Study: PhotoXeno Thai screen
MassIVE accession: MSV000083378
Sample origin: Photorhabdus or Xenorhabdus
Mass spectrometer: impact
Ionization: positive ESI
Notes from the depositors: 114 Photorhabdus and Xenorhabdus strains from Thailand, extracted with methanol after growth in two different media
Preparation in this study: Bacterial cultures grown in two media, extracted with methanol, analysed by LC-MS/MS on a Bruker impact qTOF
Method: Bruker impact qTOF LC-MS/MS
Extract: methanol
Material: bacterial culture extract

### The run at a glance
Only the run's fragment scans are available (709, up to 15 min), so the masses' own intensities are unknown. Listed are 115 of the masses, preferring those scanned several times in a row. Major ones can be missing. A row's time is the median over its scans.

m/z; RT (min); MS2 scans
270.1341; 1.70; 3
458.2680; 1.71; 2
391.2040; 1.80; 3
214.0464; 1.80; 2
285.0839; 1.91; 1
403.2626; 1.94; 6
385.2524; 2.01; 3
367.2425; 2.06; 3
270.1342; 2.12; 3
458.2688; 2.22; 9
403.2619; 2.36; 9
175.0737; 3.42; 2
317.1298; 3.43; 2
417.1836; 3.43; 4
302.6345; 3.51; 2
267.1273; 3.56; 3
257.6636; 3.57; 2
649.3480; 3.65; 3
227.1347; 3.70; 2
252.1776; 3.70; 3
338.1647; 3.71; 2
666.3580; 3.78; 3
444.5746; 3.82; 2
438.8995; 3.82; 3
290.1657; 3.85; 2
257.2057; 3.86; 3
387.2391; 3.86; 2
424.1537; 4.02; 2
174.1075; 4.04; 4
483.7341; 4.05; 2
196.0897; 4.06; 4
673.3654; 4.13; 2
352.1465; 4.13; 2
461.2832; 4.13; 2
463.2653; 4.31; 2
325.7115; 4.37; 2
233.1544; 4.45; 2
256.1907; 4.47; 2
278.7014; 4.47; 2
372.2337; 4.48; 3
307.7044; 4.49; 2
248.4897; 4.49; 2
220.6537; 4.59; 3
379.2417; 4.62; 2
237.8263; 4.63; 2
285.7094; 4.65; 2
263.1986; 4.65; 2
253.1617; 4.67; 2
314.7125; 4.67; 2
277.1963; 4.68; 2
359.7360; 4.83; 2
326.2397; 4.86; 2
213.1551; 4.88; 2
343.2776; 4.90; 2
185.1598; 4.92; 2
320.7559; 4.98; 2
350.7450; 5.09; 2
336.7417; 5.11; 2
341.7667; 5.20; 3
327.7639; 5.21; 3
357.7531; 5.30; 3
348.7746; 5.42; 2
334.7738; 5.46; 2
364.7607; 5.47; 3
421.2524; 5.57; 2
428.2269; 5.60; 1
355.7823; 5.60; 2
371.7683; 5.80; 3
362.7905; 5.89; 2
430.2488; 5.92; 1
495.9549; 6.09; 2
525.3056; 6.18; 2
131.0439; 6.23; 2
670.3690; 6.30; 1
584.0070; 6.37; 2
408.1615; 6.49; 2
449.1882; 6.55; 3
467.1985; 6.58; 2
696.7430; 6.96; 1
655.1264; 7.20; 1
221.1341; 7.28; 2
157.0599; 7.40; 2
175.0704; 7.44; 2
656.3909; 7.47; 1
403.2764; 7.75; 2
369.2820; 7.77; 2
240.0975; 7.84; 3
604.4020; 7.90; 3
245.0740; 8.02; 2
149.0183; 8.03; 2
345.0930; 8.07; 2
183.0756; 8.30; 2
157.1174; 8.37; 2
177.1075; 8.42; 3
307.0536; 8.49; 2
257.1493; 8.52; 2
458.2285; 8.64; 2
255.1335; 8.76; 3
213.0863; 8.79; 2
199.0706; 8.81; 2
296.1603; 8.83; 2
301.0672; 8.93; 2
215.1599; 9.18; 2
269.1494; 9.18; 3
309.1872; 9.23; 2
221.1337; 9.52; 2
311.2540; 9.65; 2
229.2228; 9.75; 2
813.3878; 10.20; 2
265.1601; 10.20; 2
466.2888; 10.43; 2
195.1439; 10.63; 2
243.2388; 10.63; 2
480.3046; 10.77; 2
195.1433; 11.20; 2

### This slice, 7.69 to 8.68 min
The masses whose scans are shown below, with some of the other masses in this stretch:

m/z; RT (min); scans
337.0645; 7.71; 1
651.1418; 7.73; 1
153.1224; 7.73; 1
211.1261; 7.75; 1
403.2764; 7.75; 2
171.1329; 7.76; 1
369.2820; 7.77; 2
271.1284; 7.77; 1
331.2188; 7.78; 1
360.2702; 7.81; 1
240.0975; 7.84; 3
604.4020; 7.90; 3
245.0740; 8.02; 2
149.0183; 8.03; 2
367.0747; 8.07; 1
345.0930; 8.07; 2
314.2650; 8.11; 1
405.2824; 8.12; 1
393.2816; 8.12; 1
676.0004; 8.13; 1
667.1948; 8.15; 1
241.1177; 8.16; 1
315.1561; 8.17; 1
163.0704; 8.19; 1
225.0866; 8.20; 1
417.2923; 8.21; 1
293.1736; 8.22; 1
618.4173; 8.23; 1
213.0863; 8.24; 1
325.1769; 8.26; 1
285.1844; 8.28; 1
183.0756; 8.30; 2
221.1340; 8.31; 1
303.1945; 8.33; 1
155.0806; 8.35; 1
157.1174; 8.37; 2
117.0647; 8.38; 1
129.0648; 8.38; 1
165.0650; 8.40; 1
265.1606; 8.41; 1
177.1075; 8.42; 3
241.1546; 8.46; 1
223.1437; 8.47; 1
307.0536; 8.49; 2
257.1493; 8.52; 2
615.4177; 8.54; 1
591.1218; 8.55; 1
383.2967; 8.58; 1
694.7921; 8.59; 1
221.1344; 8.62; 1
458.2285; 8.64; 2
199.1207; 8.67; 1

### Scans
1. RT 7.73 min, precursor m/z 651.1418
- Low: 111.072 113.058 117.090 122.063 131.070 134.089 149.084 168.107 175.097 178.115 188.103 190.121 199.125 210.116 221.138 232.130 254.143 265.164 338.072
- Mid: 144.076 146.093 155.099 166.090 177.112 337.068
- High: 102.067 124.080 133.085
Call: Ion formula probably C34H28NaO12+.
Assigned peaks:
  133.085 = C6H13O3+
  131.070 = C6H11O3+
  117.090 = C6H13O2+

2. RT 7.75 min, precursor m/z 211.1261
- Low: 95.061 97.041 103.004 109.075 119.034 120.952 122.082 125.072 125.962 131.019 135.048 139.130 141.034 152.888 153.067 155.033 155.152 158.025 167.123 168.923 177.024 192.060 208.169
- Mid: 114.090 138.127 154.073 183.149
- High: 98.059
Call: Fragments with one fitting formula: 138.127 C9H16N+, 95.061 C5H7N2+.

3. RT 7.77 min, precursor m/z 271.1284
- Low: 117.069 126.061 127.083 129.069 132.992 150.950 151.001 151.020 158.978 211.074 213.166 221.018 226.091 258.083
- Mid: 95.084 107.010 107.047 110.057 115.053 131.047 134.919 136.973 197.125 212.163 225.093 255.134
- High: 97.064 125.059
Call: Ion formula probably C17H19O3+. A better scan would help confirm this.
Assigned peaks:
  211.074 = C14H11O2+ (loss of C3H8O)
  131.047 = C9H7O+
  129.069 = C10H9+
  125.059 = C7H9O2+
  117.069 = C9H9+
  115.053 = C9H7+
  107.047 = C7H7O+
  97.064 = C6H9O+
  95.084 = C7H11+

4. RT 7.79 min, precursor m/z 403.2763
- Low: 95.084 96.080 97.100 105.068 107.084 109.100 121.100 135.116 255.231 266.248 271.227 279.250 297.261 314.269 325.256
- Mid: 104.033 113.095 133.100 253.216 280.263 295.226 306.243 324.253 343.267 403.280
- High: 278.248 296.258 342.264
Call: Tentative formulas, best first: C20H39N2O6+ 0.50. Fragments with one fitting formula: 104.033 C3H6NO3+, 97.100 C7H13+.

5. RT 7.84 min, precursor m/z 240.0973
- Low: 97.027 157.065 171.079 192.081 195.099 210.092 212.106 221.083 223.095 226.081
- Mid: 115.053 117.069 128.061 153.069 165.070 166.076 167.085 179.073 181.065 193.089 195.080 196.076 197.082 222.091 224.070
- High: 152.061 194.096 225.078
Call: Ion formula probably C15H14NO2+.
Assigned peaks:
  224.070 = C14H10NO2+ (loss of CH4)
  222.091 = C15H12NO+ (loss of H2O)
  212.106 = C14H14NO+ (loss of CO)
  210.092 = C14H12NO+ (loss of CH2O)
  196.076 = C13H10NO+ (loss of C2H4O)
  195.080 = C14H11O+ (loss of CH3NO)
  194.096 = C14H12N+ (loss of CH2O2)
  192.081 = C14H10N+ (loss of CH4O2)
  181.065 = C13H9O+ (loss of C2H5NO)
  171.079 = C12H11O+ (loss of C3H3NO)
  167.085 = C13H11+ (loss of C2H3NO2)
  165.070 = C13H9+ (loss of C2H5NO2)
  157.065 = C11H9O+ (loss of C4H5NO)
  153.069 = C12H9+ (loss of C3H5NO2)
  117.069 = C9H9+
  115.053 = C9H7+
  97.027 = C5H5O2+

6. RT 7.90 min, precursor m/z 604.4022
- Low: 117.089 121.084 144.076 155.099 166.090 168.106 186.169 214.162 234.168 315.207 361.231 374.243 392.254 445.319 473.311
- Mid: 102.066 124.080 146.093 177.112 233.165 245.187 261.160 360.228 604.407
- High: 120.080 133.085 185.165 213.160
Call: Ion C32H54N5O6+, likely [M+H]+ of C32H53N5O6; structure open.
Assigned peaks:
  604.407 = C32H54N5O6+ precursor
  392.254 = C21H34N3O4+
  374.243 = C21H32N3O3+
  360.228 = C20H30N3O3+
  233.165 = C14H21N2O+
  213.160 = C11H21N2O2+
  185.165 = C10H21N2O+
  144.076 = C5H10N3O2+
  120.080 = C8H10N+
  117.089 = C6H13O2+
  102.066 = C3H8N3O+

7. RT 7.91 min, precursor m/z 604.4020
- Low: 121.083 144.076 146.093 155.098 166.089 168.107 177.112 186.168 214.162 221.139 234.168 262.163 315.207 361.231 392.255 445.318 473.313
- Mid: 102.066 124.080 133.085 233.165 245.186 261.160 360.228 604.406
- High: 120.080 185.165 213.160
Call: Ion C32H54N5O6+, likely [M+H]+ of C32H53N5O6; structure open.
Assigned peaks:
  604.406 = C32H54N5O6+ precursor
  392.255 = C21H34N3O4+
  360.228 = C20H30N3O3+
  233.165 = C14H21N2O+
  213.160 = C11H21N2O2+
  185.165 = C10H21N2O+
  144.076 = C5H10N3O2+
  120.080 = C8H10N+
  102.066 = C3H8N3O+

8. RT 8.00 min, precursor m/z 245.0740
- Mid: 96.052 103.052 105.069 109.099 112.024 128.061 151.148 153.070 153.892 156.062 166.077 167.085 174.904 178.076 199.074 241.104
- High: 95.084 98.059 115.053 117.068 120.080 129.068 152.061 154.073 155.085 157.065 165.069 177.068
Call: Tentative formulas, best first: C13H13N2OS+ 0.21.

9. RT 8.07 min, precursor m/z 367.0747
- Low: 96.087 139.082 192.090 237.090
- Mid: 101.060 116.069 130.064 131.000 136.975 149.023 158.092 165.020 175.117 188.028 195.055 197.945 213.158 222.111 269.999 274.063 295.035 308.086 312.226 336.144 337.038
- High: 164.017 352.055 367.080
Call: Ion formula C18H16NaO7+; adduct and structure open. Another ion of the same compound would help confirm this. Some main peaks are unassigned, so the spectrum may be mixed.

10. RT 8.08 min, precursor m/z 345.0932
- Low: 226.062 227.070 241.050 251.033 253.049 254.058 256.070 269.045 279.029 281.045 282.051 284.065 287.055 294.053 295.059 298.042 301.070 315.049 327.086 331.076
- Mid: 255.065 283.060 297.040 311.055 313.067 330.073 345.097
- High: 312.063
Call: Ion C18H17O7+, likely [M+H]+ of C18H16O7; structure open.
Assigned peaks:
  345.097 = C18H17O7+ precursor
  327.086 = C18H15O6+ (loss of H2O)
  315.049 = C16H11O7+ (loss of C2H6)
  311.055 = C17H11O6+
  301.070 = C16H13O6+ (loss of C2H4O)
  297.040 = C16H9O6+
  295.059 = C17H11O5+
  287.055 = C15H11O6+ (loss of C3H6O)
  283.060 = C16H11O5+ (loss of C2H6O2)
  281.045 = C16H9O5+
  269.045 = C15H9O5+ (loss of C3H8O2)
  255.065 = C15H11O4+ (loss of C3H6O3)
  241.050 = C14H9O4+
  227.070 = C14H11O3+

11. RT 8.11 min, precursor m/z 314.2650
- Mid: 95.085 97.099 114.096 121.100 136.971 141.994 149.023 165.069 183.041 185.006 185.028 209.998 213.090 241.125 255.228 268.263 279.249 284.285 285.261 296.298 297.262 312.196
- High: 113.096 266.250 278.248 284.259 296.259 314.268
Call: Ion formula probably C18H36NO3+.

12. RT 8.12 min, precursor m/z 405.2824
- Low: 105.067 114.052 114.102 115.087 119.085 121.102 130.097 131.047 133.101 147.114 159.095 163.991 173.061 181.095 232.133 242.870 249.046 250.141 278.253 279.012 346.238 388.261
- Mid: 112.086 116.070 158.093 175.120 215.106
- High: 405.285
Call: Ion C22H37N4O3+, likely [M+H]+ of C22H36N4O3; structure open. A better scan would help confirm this.
Assigned peaks:
  405.285 = C22H37N4O3+ precursor
  388.261 = C22H34N3O3+ (loss of NH3)
  346.238 = C21H32NO3+ (loss of CH5N3)
  250.141 = C14H20NO3+
  232.133 = C14H18NO2+
  215.106 = C14H15O2+
  181.095 = C9H13N2O2+
  147.114 = C6H15N2O2+
  133.101 = C10H13+
  130.097 = C5H12N3O+
  121.102 = C9H13+
  119.085 = C9H11+
  116.070 = C5H10NO2+
  115.087 = C5H11N2O+
  114.102 = C5H12N3+
  112.086 = C5H10N3+

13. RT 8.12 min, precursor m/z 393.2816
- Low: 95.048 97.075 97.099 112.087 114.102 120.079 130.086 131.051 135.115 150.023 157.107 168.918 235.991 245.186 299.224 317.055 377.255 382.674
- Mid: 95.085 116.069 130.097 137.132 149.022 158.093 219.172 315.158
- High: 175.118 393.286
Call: Tentative formulas, best first: C21H37N4O3+ 0.52. Top candidate: [M+H]+ of C21H36N4O3. Under C21H37N4O3+: assigned product ions: 377.255 C20H33N4O3+, 299.224 C18H27N4+, 219.172 C15H23O+, 175.118 C6H15N4O2+, 157.107 C6H13N4O+, 149.022 C8H5O3+, 137.132 C10H17+, 135.115 C10H15+, 130.097 C5H12N3O+, 130.086 C6H12NO2+, 120.079 C8H10N+, 114.102 C5H12N3+, 112.087 C5H10N3+, 97.099 C7H13+, 97.075 C5H9N2+, 95.085 C7H11+, 95.048 C6H7O+.

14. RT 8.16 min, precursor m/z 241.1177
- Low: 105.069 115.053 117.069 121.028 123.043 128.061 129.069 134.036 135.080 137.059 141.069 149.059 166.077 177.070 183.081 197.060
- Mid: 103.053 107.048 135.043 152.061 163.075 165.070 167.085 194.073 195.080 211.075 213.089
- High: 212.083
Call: Ion formula probably C16H17O2+. May be an in-source fragment.
Assigned peaks:
  213.089 = C14H13O2+ (loss of C2H4)
  211.075 = C14H11O2+ (loss of C2H6)
  197.060 = C13H9O2+ (loss of C3H8)
  195.080 = C14H11O+ (loss of C2H6O)
  183.081 = C13H11O+ (loss of C3H6O)
  177.070 = C14H9+
  167.085 = C13H11+ (loss of C3H6O2)
  165.070 = C13H9+ (loss of C3H8O2)
  163.075 = C10H11O2+ (loss of C6H6)
  149.059 = C9H9O2+ (loss of C7H8)
  141.069 = C11H9+
  137.059 = C8H9O2+
  135.080 = C9H11O+
  135.043 = C8H7O2+
  129.069 = C10H9+
  123.043 = C7H7O2+
  121.028 = C7H5O2+
  117.069 = C9H9+
  115.053 = C9H7+
  107.048 = C7H7O+
  105.069 = C8H9+
  103.053 = C8H7+

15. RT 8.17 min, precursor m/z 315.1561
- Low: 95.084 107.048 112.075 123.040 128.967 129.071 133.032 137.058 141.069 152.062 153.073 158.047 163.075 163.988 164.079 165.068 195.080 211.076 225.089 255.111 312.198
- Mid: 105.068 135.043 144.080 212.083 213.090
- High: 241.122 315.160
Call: Ion formula probably C19H23O4+.
Assigned peaks:
  315.160 = C19H23O4+ precursor
  241.122 = C16H17O2+ (loss of C3H6O2)
  225.089 = C15H13O2+ (loss of C4H10O2)
  213.090 = C14H13O2+
  211.076 = C14H11O2+
  195.080 = C14H11O+
  165.068 = C13H9+
  163.075 = C10H11O2+
  141.069 = C11H9+
  137.058 = C8H9O2+
  135.043 = C8H7O2+
  129.071 = C10H9+
  107.048 = C7H7O+
  105.068 = C8H9+
  95.084 = C7H11+
Ranked candidates for C19H22O4 [M+H]+:
  methyl 3-(3-ethoxy-4-methoxyphenyl)-3-phenylpropanoate, CCOc1cc(C(CC(=O)OC)c2ccccc2)ccc1OC 8%
  CCOc1cc(C(c2ccccc2)C(C)C(=O)O)ccc1OC 5%
  none of these 87%

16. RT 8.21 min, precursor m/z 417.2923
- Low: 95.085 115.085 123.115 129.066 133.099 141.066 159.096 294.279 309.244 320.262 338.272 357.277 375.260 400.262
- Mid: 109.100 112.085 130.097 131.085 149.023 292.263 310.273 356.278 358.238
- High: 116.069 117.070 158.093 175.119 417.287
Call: Fragments with one fitting formula: 116.069 C5H10NO2+, 115.085 C5H11N2O+.

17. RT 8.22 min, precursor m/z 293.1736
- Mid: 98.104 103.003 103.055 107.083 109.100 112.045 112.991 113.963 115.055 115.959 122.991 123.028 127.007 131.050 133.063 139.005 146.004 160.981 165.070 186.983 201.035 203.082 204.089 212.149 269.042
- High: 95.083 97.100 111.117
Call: Ion formula probably C17H25O4+. Some main peaks are unassigned, so the spectrum may be mixed.

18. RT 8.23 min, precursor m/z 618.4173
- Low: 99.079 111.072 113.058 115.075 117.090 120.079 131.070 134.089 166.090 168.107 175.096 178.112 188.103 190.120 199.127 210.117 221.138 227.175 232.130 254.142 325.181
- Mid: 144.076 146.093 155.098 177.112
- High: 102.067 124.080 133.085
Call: Ion formula C33H56N5O6+; adduct and structure open. A better scan would help confirm this.
Assigned peaks:
  210.117 = C5H16N5O4+
  188.103 = C7H14N3O3+
  144.076 = C5H10N3O2+
  131.070 = C6H11O3+
  117.090 = C6H13O2+
  115.075 = C6H11O2+
  113.058 = C6H9O2+
  102.067 = C3H8N3O+
  99.079 = C6H11O+

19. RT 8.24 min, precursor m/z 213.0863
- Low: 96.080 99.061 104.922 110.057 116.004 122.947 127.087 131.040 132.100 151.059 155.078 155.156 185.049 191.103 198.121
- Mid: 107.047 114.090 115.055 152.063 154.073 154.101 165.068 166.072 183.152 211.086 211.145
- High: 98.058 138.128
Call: Precursor loses C3H2O3 to 127.087.

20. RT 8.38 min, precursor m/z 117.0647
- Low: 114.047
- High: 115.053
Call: Ion formula probably C4H9N2O2+. Some main peaks are unassigned, so the spectrum may be mixed.

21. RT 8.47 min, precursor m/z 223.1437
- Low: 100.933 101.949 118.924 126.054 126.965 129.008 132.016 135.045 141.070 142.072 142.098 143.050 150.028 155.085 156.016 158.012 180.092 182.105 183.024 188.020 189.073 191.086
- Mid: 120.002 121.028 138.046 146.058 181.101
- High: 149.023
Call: Ion formula probably C12H19N2O2+. Some main peaks are unassigned, so the spectrum may be mixed.

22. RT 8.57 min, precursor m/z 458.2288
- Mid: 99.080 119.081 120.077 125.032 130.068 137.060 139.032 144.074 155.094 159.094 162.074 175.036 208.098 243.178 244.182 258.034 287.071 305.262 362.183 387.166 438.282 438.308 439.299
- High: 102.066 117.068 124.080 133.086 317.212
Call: Lipid: LPE 17:5 (C22H36NO7P, [M+H]+). The chain is known only by its carbons and double bonds.
Assigned peaks:
  387.166 = C22H28O4P+
  317.212 = C20H29O3+
  162.074 = C6H12NO4+
  137.060 = C8H9O2+
  133.086 = C6H13O3+
  117.068 = C9H9+
  99.080 = C6H11O+

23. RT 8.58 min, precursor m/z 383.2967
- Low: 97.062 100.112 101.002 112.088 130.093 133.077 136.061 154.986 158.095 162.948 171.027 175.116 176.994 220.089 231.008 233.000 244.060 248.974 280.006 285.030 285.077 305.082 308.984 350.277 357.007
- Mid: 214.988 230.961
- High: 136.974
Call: Ion formula probably C20H39N4O3+. A better scan would help confirm this. Some main peaks are unassigned, so the spectrum may be mixed.

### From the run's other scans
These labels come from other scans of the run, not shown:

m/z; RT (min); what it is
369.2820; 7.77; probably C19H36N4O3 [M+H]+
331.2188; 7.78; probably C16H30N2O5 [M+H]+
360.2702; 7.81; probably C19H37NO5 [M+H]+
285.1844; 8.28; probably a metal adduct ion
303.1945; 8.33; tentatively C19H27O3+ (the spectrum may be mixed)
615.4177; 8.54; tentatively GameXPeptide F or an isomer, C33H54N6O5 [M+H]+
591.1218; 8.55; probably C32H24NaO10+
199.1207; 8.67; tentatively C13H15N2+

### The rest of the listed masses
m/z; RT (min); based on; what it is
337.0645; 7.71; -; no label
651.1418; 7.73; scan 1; tentatively C34H28NaO12+
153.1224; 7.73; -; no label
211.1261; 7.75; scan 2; no label
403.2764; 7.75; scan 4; no label
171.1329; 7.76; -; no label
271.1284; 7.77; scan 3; tentatively C17H19O3+
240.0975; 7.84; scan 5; tentatively C15H14NO2+
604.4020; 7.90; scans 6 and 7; probably C32H53N5O6 [M+H]+
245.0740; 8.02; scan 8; no label
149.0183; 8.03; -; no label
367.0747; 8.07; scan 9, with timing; probably [M+Na]+ of the molecule that gives 345.0930 (C18H16O7)
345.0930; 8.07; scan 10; probably C18H16O7 [M+H]+
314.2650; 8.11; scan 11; tentatively C18H36NO3+
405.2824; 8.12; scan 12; probably C22H36N4O3 [M+H]+
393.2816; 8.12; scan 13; no label
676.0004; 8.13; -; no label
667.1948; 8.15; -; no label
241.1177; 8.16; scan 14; tentatively C16H17O2+
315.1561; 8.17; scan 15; tentatively C19H23O4+
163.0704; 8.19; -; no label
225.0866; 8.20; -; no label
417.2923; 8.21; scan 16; no label
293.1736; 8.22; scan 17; tentatively C17H25O4+ (the spectrum may be mixed)
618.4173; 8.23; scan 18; probably C33H56N5O6+
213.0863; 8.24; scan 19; no label
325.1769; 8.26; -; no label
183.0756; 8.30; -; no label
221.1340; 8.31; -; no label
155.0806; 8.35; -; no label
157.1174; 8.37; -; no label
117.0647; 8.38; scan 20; tentatively C4H9N2O2+ (the spectrum may be mixed)
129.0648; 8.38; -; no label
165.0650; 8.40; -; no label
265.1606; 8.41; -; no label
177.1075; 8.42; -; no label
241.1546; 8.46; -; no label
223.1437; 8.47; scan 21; tentatively C12H19N2O2+ (the spectrum may be mixed)
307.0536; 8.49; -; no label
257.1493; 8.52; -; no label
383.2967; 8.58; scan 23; tentatively C20H39N4O3+ (the spectrum may be mixed)
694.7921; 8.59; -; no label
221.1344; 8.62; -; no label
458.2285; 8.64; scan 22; LPE 17:5, C22H36NO7P [M+H]+

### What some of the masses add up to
- At 8.07 min, 2 masses probably come from one molecule, C18H16O7: 345.0930 [M+H]+ and 367.0747 [M+Na]+.